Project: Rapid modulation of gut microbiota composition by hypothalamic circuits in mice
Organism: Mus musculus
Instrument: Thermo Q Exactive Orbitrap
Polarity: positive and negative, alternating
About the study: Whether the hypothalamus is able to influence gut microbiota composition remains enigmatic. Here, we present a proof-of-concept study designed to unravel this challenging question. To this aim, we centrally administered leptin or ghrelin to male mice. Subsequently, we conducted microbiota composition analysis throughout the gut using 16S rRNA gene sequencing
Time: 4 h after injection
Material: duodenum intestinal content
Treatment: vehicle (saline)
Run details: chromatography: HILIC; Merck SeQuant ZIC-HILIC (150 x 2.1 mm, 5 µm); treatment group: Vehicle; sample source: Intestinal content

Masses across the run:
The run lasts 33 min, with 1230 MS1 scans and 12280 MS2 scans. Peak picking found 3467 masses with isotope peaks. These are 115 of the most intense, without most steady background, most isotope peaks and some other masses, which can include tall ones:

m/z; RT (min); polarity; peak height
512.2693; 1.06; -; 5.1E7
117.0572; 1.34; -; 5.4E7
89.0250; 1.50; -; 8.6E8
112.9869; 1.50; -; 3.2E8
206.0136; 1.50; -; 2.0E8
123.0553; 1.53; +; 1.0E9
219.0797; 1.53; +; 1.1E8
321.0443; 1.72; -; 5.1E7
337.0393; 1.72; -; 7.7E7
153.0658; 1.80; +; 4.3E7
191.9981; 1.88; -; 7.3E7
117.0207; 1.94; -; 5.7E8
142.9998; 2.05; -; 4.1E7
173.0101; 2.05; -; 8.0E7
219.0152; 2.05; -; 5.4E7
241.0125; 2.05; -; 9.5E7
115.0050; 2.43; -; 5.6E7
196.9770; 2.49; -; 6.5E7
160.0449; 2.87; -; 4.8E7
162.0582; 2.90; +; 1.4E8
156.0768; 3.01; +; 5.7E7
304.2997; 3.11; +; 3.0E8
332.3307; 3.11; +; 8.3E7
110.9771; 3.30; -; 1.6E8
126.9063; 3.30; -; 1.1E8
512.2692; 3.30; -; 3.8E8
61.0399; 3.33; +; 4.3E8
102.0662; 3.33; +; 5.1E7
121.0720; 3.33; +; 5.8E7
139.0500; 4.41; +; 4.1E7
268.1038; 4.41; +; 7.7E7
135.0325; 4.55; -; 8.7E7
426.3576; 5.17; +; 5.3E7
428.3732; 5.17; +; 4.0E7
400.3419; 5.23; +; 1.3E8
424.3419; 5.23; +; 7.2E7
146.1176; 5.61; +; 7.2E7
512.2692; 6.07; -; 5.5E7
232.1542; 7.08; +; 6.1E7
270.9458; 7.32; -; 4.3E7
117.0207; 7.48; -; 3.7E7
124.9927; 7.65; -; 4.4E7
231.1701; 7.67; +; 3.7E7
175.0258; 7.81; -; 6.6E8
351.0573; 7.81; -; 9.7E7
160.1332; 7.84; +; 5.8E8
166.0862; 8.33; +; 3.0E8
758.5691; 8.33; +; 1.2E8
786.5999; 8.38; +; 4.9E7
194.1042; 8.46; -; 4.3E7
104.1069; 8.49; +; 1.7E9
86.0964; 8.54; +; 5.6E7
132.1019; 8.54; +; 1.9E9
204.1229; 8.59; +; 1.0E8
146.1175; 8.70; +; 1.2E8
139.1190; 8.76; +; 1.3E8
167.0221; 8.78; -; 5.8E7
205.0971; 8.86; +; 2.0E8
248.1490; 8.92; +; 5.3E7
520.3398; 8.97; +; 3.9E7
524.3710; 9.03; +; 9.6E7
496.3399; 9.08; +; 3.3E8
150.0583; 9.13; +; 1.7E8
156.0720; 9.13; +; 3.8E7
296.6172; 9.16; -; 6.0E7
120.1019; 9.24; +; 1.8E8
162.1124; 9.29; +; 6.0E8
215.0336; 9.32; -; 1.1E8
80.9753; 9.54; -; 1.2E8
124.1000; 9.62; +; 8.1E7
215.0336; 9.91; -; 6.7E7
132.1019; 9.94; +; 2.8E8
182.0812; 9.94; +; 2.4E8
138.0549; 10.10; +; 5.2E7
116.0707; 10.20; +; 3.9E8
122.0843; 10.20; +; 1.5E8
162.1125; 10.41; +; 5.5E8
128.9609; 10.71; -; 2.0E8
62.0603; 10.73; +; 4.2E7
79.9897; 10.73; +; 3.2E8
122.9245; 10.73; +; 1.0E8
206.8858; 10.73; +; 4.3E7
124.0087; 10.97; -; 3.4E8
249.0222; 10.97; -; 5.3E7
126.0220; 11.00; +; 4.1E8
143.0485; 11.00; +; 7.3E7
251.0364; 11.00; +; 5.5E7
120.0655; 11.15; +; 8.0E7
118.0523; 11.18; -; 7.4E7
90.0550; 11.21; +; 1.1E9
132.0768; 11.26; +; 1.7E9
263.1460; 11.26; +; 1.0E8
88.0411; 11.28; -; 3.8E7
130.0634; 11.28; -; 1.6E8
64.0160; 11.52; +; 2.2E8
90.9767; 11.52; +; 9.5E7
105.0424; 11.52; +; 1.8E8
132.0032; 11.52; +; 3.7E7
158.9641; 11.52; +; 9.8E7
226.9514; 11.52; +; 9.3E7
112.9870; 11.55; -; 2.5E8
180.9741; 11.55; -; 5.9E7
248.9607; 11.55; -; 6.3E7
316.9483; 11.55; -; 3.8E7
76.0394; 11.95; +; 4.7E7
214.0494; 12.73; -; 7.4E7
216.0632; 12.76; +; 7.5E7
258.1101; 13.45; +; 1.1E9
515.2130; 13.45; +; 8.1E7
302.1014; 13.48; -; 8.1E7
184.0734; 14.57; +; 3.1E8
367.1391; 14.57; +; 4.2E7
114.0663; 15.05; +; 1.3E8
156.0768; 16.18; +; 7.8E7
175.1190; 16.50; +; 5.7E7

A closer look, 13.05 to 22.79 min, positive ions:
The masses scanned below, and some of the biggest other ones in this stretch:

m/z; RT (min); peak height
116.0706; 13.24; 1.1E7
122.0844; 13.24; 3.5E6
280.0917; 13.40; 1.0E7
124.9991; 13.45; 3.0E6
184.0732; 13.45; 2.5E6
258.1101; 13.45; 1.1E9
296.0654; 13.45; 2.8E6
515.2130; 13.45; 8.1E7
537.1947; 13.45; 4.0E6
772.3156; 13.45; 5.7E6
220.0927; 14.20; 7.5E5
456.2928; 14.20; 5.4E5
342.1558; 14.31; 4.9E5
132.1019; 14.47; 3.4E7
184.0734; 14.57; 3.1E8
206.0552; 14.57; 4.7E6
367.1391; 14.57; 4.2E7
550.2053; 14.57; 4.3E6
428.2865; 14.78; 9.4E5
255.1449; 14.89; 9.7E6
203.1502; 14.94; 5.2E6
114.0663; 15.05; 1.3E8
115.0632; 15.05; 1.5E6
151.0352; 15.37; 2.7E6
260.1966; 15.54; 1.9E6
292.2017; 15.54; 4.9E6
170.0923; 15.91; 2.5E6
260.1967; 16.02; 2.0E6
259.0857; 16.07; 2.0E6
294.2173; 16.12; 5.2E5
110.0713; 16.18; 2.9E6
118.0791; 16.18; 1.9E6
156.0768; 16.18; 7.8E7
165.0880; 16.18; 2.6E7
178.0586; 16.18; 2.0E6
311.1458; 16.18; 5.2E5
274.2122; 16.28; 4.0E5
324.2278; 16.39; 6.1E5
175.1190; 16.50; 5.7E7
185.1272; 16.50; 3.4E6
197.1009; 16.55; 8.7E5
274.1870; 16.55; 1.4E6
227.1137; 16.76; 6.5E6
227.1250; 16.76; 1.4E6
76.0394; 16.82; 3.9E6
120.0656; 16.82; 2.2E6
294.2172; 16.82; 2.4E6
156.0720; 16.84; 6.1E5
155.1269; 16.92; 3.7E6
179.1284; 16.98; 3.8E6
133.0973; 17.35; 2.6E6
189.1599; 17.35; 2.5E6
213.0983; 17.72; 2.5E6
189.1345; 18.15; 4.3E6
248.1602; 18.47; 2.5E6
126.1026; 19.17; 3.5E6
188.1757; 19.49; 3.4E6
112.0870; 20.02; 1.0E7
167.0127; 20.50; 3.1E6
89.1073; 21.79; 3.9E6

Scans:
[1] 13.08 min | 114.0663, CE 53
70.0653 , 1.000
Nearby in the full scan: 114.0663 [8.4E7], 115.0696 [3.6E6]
Likely formula C4H7N3O ([M+H]+, ion C4H8N3O+).

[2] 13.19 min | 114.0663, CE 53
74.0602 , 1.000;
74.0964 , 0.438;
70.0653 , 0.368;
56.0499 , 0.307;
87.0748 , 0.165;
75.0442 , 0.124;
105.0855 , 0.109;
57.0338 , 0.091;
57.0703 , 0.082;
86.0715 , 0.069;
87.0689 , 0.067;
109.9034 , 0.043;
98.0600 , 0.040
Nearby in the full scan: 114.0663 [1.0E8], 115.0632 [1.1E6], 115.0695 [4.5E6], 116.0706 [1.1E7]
Composition C4H8N3O+; not identified further. A better scan would help confirm this. Confidence 0.97.
Fragment ions:
- 56.0499 C3H6N+
- 57.0338 C3H5O+
- 74.0602 C3H8NO+
- 86.0715 C3H8N3+

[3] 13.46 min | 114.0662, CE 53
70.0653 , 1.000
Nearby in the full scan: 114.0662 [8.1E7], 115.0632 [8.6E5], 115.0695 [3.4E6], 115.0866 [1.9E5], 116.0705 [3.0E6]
Composition C4H8N3O+; not identified further.

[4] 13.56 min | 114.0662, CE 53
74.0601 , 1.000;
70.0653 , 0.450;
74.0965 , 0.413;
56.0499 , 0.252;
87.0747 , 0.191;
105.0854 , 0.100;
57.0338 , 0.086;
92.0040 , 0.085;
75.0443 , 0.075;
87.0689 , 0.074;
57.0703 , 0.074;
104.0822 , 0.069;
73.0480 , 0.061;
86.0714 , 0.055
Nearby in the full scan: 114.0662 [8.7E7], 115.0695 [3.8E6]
Likely formula C4H7N3O ([M+H]+, ion C4H8N3O+). A better scan would help confirm this. Confidence 0.82.
Fragment ions:
- 56.0499 C3H6N+
- 57.0338 C3H5O+
- 74.0601 C3H8NO+
- 86.0714 C3H8N3+

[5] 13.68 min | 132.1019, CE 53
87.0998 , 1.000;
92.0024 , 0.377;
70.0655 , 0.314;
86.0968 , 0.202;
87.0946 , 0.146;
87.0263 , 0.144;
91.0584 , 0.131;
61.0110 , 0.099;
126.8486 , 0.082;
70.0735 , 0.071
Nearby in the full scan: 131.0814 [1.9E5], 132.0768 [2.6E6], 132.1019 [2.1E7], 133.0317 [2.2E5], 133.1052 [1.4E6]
Likely formula C6H13NO2 ([M+H]+, ion C6H14NO2+). Much of the strong signal is not assigned to this ion.

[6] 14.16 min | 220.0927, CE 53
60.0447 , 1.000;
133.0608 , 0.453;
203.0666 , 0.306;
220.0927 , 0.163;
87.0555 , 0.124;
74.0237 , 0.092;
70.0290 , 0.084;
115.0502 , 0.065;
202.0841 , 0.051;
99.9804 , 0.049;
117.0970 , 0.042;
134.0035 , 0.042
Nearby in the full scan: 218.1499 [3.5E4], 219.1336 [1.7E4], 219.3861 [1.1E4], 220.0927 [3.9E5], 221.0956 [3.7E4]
Likely formula C7H13N3O5 ([M+H]+, ion C7H14N3O5+). Confidence 0.99. Class: Carboxylic acids and derivatives.
Fragment ions:
- 60.0447 C2H6NO+
- 70.0290 C3H4NO+
- 74.0237 C2H4NO2+
- 87.0555 C3H7N2O+
- 115.0502 C4H7N2O2+
- 133.0608 C4H9N2O3+
- 203.0666 C7H11N2O5+
- 220.0927 C7H14N3O5+ precursor
Ranked candidates for C7H13N3O5 [M+H]+:
- Ser-Asn, NC(=O)CC(NC(=O)C(N)CO)C(=O)O: 48%
- other: 52%

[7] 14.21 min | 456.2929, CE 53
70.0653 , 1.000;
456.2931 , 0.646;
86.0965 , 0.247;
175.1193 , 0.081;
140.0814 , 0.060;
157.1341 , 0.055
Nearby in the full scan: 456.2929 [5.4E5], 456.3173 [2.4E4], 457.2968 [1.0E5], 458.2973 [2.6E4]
Composition C20H38N7O5+; not identified further. Confidence 0.96. Class: Polypeptides.
Fragment ions:
- 70.0653 C4H8N+
- 86.0965 C5H12N+
- 140.0814 C6H10N3O+
- 157.1341 C8H17N2O+
- 175.1193 C6H15N4O2+
- 456.2931 C20H38N7O5+ precursor

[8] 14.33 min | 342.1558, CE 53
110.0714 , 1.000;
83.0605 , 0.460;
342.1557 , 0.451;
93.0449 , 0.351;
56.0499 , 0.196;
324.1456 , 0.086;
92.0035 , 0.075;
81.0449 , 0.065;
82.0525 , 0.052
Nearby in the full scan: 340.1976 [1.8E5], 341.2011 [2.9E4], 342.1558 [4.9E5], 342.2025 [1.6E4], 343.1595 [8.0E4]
Composition C17H20N5O3+; not identified further. Confidence 0.99. Class: Carboxylic acids and derivatives.
Fragment ions:
- 56.0499 C3H6N+
- 81.0449 C4H5N2+
- 83.0605 C4H7N2+
- 93.0449 C5H5N2+
- 110.0714 C5H8N3+
- 324.1456 C17H18N5O2+
- 342.1557 C17H20N5O3+ precursor

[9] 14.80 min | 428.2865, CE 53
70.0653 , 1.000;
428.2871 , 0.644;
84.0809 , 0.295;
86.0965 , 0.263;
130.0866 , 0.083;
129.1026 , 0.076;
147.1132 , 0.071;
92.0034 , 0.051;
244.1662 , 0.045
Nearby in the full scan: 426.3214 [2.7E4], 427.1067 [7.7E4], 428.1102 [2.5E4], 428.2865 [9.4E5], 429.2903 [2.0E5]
Likely formula C20H37N5O5 ([M+H]+, ion C20H38N5O5+). Confidence 0.94. Class: Polypeptides.
Fragment ions:
- 70.0653 C4H8N+
- 84.0809 C5H10N+
- 86.0965 C5H12N+
- 129.1026 C6H13N2O+
- 130.0866 C6H12NO2+
- 147.1132 C6H15N2O2+
- 244.1662 C11H22N3O3+
- 428.2871 C20H38N5O5+ precursor

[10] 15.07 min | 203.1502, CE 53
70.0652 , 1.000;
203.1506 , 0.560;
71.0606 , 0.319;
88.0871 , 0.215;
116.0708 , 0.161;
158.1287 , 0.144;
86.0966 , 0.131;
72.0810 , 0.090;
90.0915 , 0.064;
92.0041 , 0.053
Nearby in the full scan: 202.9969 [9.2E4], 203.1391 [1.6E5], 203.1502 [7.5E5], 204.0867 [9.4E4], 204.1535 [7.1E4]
Likely formula C8H18N4O2 ([M+H]+, ion C8H19N4O2+). Confidence 0.97. Class: Carboxylic acids and derivatives.
Fragment ions:
- 70.0652 C4H8N+
- 71.0606 C3H7N2+
- 72.0810 C4H10N+
- 86.0966 C5H12N+
- 88.0871 C3H10N3+
- 116.0708 C5H10NO2+
- 158.1287 C7H16N3O+
- 203.1506 C8H19N4O2+ precursor

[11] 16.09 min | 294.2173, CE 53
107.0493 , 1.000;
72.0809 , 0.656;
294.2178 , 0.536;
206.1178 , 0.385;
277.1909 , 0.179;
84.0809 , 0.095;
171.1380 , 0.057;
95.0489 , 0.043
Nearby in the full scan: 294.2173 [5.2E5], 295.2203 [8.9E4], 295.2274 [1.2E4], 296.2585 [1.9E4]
Likely formula C16H27N3O2 ([M+H]+, ion C16H28N3O2+). Confidence 0.94.
Fragment ions:
- 72.0809 C4H10N+
- 84.0809 C5H10N+
- 95.0489 C6H7O+
- 107.0493 C7H7O+
- 171.1380 C10H19O2+
- 206.1178 C12H16NO2+
- 277.1909 C16H25N2O2+
- 294.2178 C16H28N3O2+ precursor
Ranked candidates for C16H27N3O2 [M+H]+:
- NCCCCNCCCNC(=O)CCc1ccc(O)cc1 (in silico): 19%
- NCCCNCCCCNC(=O)CCc1ccc(O)cc1 (in silico): 5%
- other: 76%

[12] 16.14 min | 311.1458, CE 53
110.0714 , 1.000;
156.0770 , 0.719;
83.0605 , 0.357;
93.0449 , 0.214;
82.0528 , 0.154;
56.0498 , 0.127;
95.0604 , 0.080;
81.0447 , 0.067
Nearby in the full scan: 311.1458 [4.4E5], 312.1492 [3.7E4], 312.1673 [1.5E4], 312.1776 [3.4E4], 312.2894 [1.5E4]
Composition C12H19N6O4+; not identified further. Confidence 0.96. Class: Carboxylic acids and derivatives.
Fragment ions:
- 56.0498 C3H6N+
- 81.0447 C4H5N2+
- 83.0605 C4H7N2+
- 93.0449 C5H5N2+
- 95.0604 C5H7N2+
- 110.0714 C5H8N3+
- 156.0770 C6H10N3O2+

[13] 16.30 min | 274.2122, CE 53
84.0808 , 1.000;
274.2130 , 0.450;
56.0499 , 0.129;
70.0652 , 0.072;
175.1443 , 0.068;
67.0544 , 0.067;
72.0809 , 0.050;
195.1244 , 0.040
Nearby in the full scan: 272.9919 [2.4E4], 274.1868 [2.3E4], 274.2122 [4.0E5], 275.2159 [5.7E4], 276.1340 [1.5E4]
Likely formula C13H27N3O3 ([M+H]+, ion C13H28N3O3+). Confidence 0.73. Class: Carboxylic acids and derivatives.
Fragment ions:
- 56.0499 C3H6N+
- 67.0544 C5H7+
- 70.0652 C4H8N+
- 72.0809 C4H10N+
- 84.0808 C5H10N+
- 175.1443 C8H19N2O2+
- 274.2130 C13H28N3O3+ precursor
Ranked candidates for C13H27N3O3 [M+H]+:
- CC(C)C(NC(=O)C(N)CCCCN(C)C)C(=O)O (in silico): 12%
- 2-amino-6-(7-aminoheptanoylamino)hexanoic acid, NCCCCCCC(=O)NCCCCC(N)C(=O)O: 3%
- other: 85%

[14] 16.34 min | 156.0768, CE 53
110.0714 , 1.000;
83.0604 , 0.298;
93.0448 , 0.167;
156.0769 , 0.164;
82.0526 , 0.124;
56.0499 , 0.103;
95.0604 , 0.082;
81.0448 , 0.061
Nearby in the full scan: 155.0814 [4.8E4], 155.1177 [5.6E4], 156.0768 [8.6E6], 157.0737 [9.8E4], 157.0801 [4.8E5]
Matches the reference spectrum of histidine. Formula C6H9N3O2, ion [M+H]+, structure NC(Cc1c[nH]cn1)C(=O)O. (Organic acids and derivatives > Carboxylic acids and derivatives).
Fragment ions:
- 56.0499 C3H6N+
- 81.0448 C4H5N2+ (*Cc1c[nH]cn1)
- 83.0604 C4H7N2+ (*Cc1c[nH]cn1)
- 93.0448 C5H5N2+
- 95.0604 C5H7N2+
- 110.0714 C5H8N3+ histidine immonium
- 156.0769 C6H10N3O2+ precursor

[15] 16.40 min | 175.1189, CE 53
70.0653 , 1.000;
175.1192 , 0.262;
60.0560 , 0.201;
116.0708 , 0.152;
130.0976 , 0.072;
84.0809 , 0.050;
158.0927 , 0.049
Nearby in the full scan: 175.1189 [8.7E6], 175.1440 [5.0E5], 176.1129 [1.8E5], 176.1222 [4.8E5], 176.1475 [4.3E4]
C6H14N4O2, seen as [M+H]+. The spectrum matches Arginine, N=C(N)NCCCC(N)C(=O)O (MSI level 2). Class: Organic acids and derivatives / Carboxylic acids and derivatives.
Fragment ions:
- 70.0653 C4H8N+
- 116.0708 C5H10NO2+ (*CCCC(N)C(=O)O)
- 130.0976 C5H12N3O+
- 158.0927 C6H12N3O2+
- 175.1192 C6H15N4O2+ precursor

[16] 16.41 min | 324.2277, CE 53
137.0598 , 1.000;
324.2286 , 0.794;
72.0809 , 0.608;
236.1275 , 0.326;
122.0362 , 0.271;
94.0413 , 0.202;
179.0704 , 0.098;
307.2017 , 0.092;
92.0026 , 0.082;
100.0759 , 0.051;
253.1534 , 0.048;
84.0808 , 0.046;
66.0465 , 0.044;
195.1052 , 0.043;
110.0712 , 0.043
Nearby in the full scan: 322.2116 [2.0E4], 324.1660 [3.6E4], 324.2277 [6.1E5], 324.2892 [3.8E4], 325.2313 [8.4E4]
Likely formula C17H29N3O3 ([M+H]+, ion C17H30N3O3+). Confidence 0.95. Class: Phenols.
Fragment ions:
- 72.0809 C4H10N+
- 84.0808 C5H10N+
- 94.0413 C6H6O+•
- 100.0759 C5H10NO+
- 110.0712 C5H8N3+
- 122.0362 C7H6O2+•
- 137.0598 C8H9O2+
- 179.0704 C10H11O3+
- 236.1275 C13H18NO3+
- 307.2017 C17H27N2O3+
- 324.2286 C17H30N3O3+ precursor
Ranked candidates for C17H29N3O3 [M+H]+:
- COc1cc(CCC(=O)NCCCNCCCCN)ccc1O (in silico): 19%
- COc1cc(CCC(=O)NCCCCNCCCN)ccc1O (in silico): 3%
- other: 78%

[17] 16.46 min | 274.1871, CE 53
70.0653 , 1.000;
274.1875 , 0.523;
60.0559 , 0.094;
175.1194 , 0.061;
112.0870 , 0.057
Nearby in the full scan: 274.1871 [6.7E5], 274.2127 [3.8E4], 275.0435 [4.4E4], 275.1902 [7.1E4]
Level 3: related to the [M+H]+ ion of 2-(2-amino-5-carbamimidamidopentanamido)-3-methylpentanoic acid, CCC(C)C(NC(=O)C(N)CCCN=C(N)N)C(=O)O, with -CH2 (-14.0157 Da). So [M+H]+ of C11H23N5O3. The scaffold is a hypothesis.
Fragment ions:
- 70.0653 C4H8N+
- 112.0870 C5H10N3+
- 175.1194 C6H15N4O2+
- 274.1875 C11H24N5O3+ precursor

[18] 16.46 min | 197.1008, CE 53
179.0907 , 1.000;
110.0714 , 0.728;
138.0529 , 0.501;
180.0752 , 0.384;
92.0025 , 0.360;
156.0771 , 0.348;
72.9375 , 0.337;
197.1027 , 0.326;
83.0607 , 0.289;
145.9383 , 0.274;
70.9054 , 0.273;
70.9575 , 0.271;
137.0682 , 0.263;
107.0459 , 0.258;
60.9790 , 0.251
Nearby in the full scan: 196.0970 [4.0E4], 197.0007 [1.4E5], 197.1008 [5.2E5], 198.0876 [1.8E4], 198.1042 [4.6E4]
Appears at about the same time as scan 15, and together they fit one molecule, C6H14N4O2, as [M+H]+ there and [M+Na]+ here. The ion is then C6H14N4NaO2+.
Fragment ions:
- 83.0607 C4H7N2+
- 110.0714 C5H8N3+
- 137.0682 C5H10N2NaO+
- 138.0529 C5H9NNaO2+
- 156.0771 C6H10N3O2+
- 179.0907 C6H12N4NaO+
- 180.0752 C6H11N3NaO2+
- 197.1027 C6H14N4NaO2+ precursor
Ranked candidates for C6H14N4O2 [M+Na]+:
- Arginine, NC(N)=NCCCC(N)C(=O)O: 47%
- other: 53%

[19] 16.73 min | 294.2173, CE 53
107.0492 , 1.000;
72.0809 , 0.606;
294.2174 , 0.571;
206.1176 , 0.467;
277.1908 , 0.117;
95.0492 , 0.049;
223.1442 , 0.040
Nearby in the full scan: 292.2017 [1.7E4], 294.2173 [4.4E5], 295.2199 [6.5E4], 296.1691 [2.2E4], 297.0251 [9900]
Likely formula C16H27N3O2 ([M+H]+, ion C16H28N3O2+). Confidence 0.96.
Fragment ions:
- 72.0809 C4H10N+
- 95.0492 C6H7O+
- 107.0492 C7H7O+
- 206.1176 C12H16NO2+
- 223.1442 C12H19N2O2+
- 277.1908 C16H25N2O2+
- 294.2174 C16H28N3O2+ precursor
Ranked candidates for C16H27N3O2 [M+H]+:
- NCCCCNCCCNC(=O)CCc1ccc(O)cc1 (in silico): 19%
- NCCCNCCCCNC(=O)CCc1ccc(O)cc1 (in silico): 5%
- other: 76%

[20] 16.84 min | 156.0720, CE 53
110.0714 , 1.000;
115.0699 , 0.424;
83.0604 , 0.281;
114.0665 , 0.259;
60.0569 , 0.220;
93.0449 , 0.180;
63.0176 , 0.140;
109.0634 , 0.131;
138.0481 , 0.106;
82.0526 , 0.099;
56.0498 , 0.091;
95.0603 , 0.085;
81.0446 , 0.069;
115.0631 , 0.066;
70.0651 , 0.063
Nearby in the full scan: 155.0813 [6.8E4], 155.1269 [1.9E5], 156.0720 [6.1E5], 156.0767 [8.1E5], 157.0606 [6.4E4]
Fragments with one fitting formula: 95.0603 C5H7N2+, 83.0604 C4H7N2+, 81.0446 C4H5N2+. The spectrum may be mixed.

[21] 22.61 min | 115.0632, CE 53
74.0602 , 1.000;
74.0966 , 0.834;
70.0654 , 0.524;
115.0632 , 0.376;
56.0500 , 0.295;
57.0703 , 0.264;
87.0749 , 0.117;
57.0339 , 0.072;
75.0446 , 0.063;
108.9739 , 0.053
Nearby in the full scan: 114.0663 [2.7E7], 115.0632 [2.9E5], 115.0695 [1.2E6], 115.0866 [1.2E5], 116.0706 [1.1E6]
Fragments with one fitting formula: 74.0602 C3H8NO+, 70.0654 C4H8N+, 57.0703 C4H9+, 57.0339 C3H5O+, 56.0500 C3H6N+. Possible markers: 70.0654 (proline immonium). The spectrum may be mixed.

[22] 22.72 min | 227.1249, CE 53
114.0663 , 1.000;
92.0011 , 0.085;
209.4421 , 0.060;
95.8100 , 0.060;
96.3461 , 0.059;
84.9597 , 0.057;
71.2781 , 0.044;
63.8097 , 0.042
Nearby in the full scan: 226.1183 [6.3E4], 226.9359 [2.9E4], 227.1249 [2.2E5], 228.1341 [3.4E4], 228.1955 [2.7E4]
Composition C8H15N6O2+; not identified further. Confidence 0.98.
Fragment ions:
- 114.0663 C4H8N3O+

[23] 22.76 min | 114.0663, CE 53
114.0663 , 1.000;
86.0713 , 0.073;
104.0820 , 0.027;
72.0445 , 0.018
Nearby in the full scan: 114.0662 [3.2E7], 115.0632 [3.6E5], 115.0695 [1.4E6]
[M+H]+ of C4H7N3O; probably Creatinine, CN1CC(=O)NC1=N or a near isomer. Confidence 0.71.
Fragment ions:
- 72.0445 C3H6NO+
- 86.0713 C3H8N3+
- 114.0663 C4H8N3O+ precursor
Ranked candidates:
- Creatinine, CN1CC(=O)NC1=N as [M+H]+: 36%
- Creatine, CN(CC(=O)O)C(=N)N as [M+H-H2O]+: 5%
- other: 59%

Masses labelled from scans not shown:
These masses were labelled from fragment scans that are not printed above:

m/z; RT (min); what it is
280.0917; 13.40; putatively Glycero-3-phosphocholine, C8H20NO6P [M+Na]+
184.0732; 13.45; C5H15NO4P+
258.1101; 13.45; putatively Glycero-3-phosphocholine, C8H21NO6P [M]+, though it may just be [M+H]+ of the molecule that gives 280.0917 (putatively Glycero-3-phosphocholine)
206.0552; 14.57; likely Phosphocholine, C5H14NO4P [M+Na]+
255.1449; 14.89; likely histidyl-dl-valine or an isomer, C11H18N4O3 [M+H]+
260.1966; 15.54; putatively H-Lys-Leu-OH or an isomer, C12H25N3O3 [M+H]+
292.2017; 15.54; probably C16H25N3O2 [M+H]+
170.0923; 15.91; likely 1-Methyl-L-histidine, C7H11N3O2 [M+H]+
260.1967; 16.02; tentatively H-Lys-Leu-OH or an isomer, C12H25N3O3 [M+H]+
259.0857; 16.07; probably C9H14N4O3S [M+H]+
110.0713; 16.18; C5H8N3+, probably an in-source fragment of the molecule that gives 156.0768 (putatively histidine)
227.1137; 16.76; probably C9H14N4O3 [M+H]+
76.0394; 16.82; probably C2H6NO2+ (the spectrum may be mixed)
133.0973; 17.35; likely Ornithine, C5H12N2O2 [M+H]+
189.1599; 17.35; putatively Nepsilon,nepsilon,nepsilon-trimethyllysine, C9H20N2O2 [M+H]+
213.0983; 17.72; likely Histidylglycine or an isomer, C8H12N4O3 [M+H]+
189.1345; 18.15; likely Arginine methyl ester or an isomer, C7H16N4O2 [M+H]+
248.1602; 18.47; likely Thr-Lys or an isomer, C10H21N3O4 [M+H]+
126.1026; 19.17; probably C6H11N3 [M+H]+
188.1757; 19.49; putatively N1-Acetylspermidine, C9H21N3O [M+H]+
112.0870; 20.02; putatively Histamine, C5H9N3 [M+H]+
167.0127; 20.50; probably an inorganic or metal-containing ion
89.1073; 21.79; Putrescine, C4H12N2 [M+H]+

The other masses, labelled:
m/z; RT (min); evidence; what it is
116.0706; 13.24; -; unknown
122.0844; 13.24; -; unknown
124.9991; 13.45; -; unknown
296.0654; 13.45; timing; probably [M+K]+ of the molecule that gives 280.0917 (putatively Glycero-3-phosphocholine)
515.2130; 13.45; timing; probably [2M+H]+ of the molecule that gives 280.0917 (putatively Glycero-3-phosphocholine)
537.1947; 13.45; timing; probably [2M+Na]+ of the molecule that gives 280.0917 (putatively Glycero-3-phosphocholine)
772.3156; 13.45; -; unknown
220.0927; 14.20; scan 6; probably C7H13N3O5 [M+H]+
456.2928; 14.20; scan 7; C20H38N7O5+
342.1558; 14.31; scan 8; C17H20N5O3+
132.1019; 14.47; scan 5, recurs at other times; probably C6H13NO2 [M+H]+ (the spectrum may be mixed) (perhaps background, or a peak's tail)
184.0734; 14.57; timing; probably [M+H]+ of the molecule that gives 206.0552 (likely Phosphocholine)
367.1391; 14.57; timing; probably [2M+H]+ of the molecule that gives 206.0552 (likely Phosphocholine)
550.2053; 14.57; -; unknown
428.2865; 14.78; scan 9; probably C20H37N5O5 [M+H]+
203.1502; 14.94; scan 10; probably C8H18N4O2 [M+H]+
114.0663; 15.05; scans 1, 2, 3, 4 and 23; likely Creatinine or an isomer, C4H7N3O [M+H]+
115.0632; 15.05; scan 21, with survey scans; probably an isotope peak of 114.0663
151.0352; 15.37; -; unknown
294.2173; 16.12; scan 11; probably C16H27N3O2 [M+H]+
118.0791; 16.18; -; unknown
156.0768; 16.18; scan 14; putatively histidine, C6H9N3O2 [M+H]+
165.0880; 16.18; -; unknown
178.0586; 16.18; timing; probably [M+Na]+ of the molecule that gives 156.0768 (putatively histidine)
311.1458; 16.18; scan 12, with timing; probably [2M+H]+ of the molecule that gives 156.0768 (putatively histidine)
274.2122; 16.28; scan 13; probably C13H27N3O3 [M+H]+
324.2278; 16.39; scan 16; probably C17H29N3O3 [M+H]+
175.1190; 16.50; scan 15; putatively Arginine, C6H14N4O2 [M+H]+
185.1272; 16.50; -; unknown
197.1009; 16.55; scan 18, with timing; probably [M+Na]+ of the molecule that gives 175.1190 (putatively Arginine)
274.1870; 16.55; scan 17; probably C11H23N5O3 [M+H]+
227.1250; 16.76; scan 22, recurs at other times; C8H15N6O2+ (perhaps background, or a peak's tail)
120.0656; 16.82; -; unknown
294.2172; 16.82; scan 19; probably C16H27N3O2 [M+H]+
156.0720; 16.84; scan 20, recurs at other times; unknown (perhaps background, or a peak's tail)
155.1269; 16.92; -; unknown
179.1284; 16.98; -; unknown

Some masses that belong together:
- At 13.40 min, 4 masses probably come from one molecule, putatively Glycero-3-phosphocholine (C8H20NO6P): 280.0917 [M+Na]+, 296.0654 [M+K]+, 515.2130 [2M+H]+ and 537.1947 [2M+Na]+.
- At 14.57 min, 3 masses probably come from one molecule, likely Phosphocholine (C5H14NO4P): 206.0552 [M+Na]+, 184.0734 [M+H]+ and 367.1391 [2M+H]+.
- At 16.18 min, 4 masses probably come from one molecule, putatively histidine (C6H9N3O2): 156.0768 [M+H]+, 178.0586 [M+Na]+, 311.1458 [2M+H]+ and 110.0713 fragment.
- At 16.50 min, 2 masses probably come from one molecule, putatively Arginine (C6H14N4O2): 175.1190 [M+H]+ and 197.1009 [M+Na]+.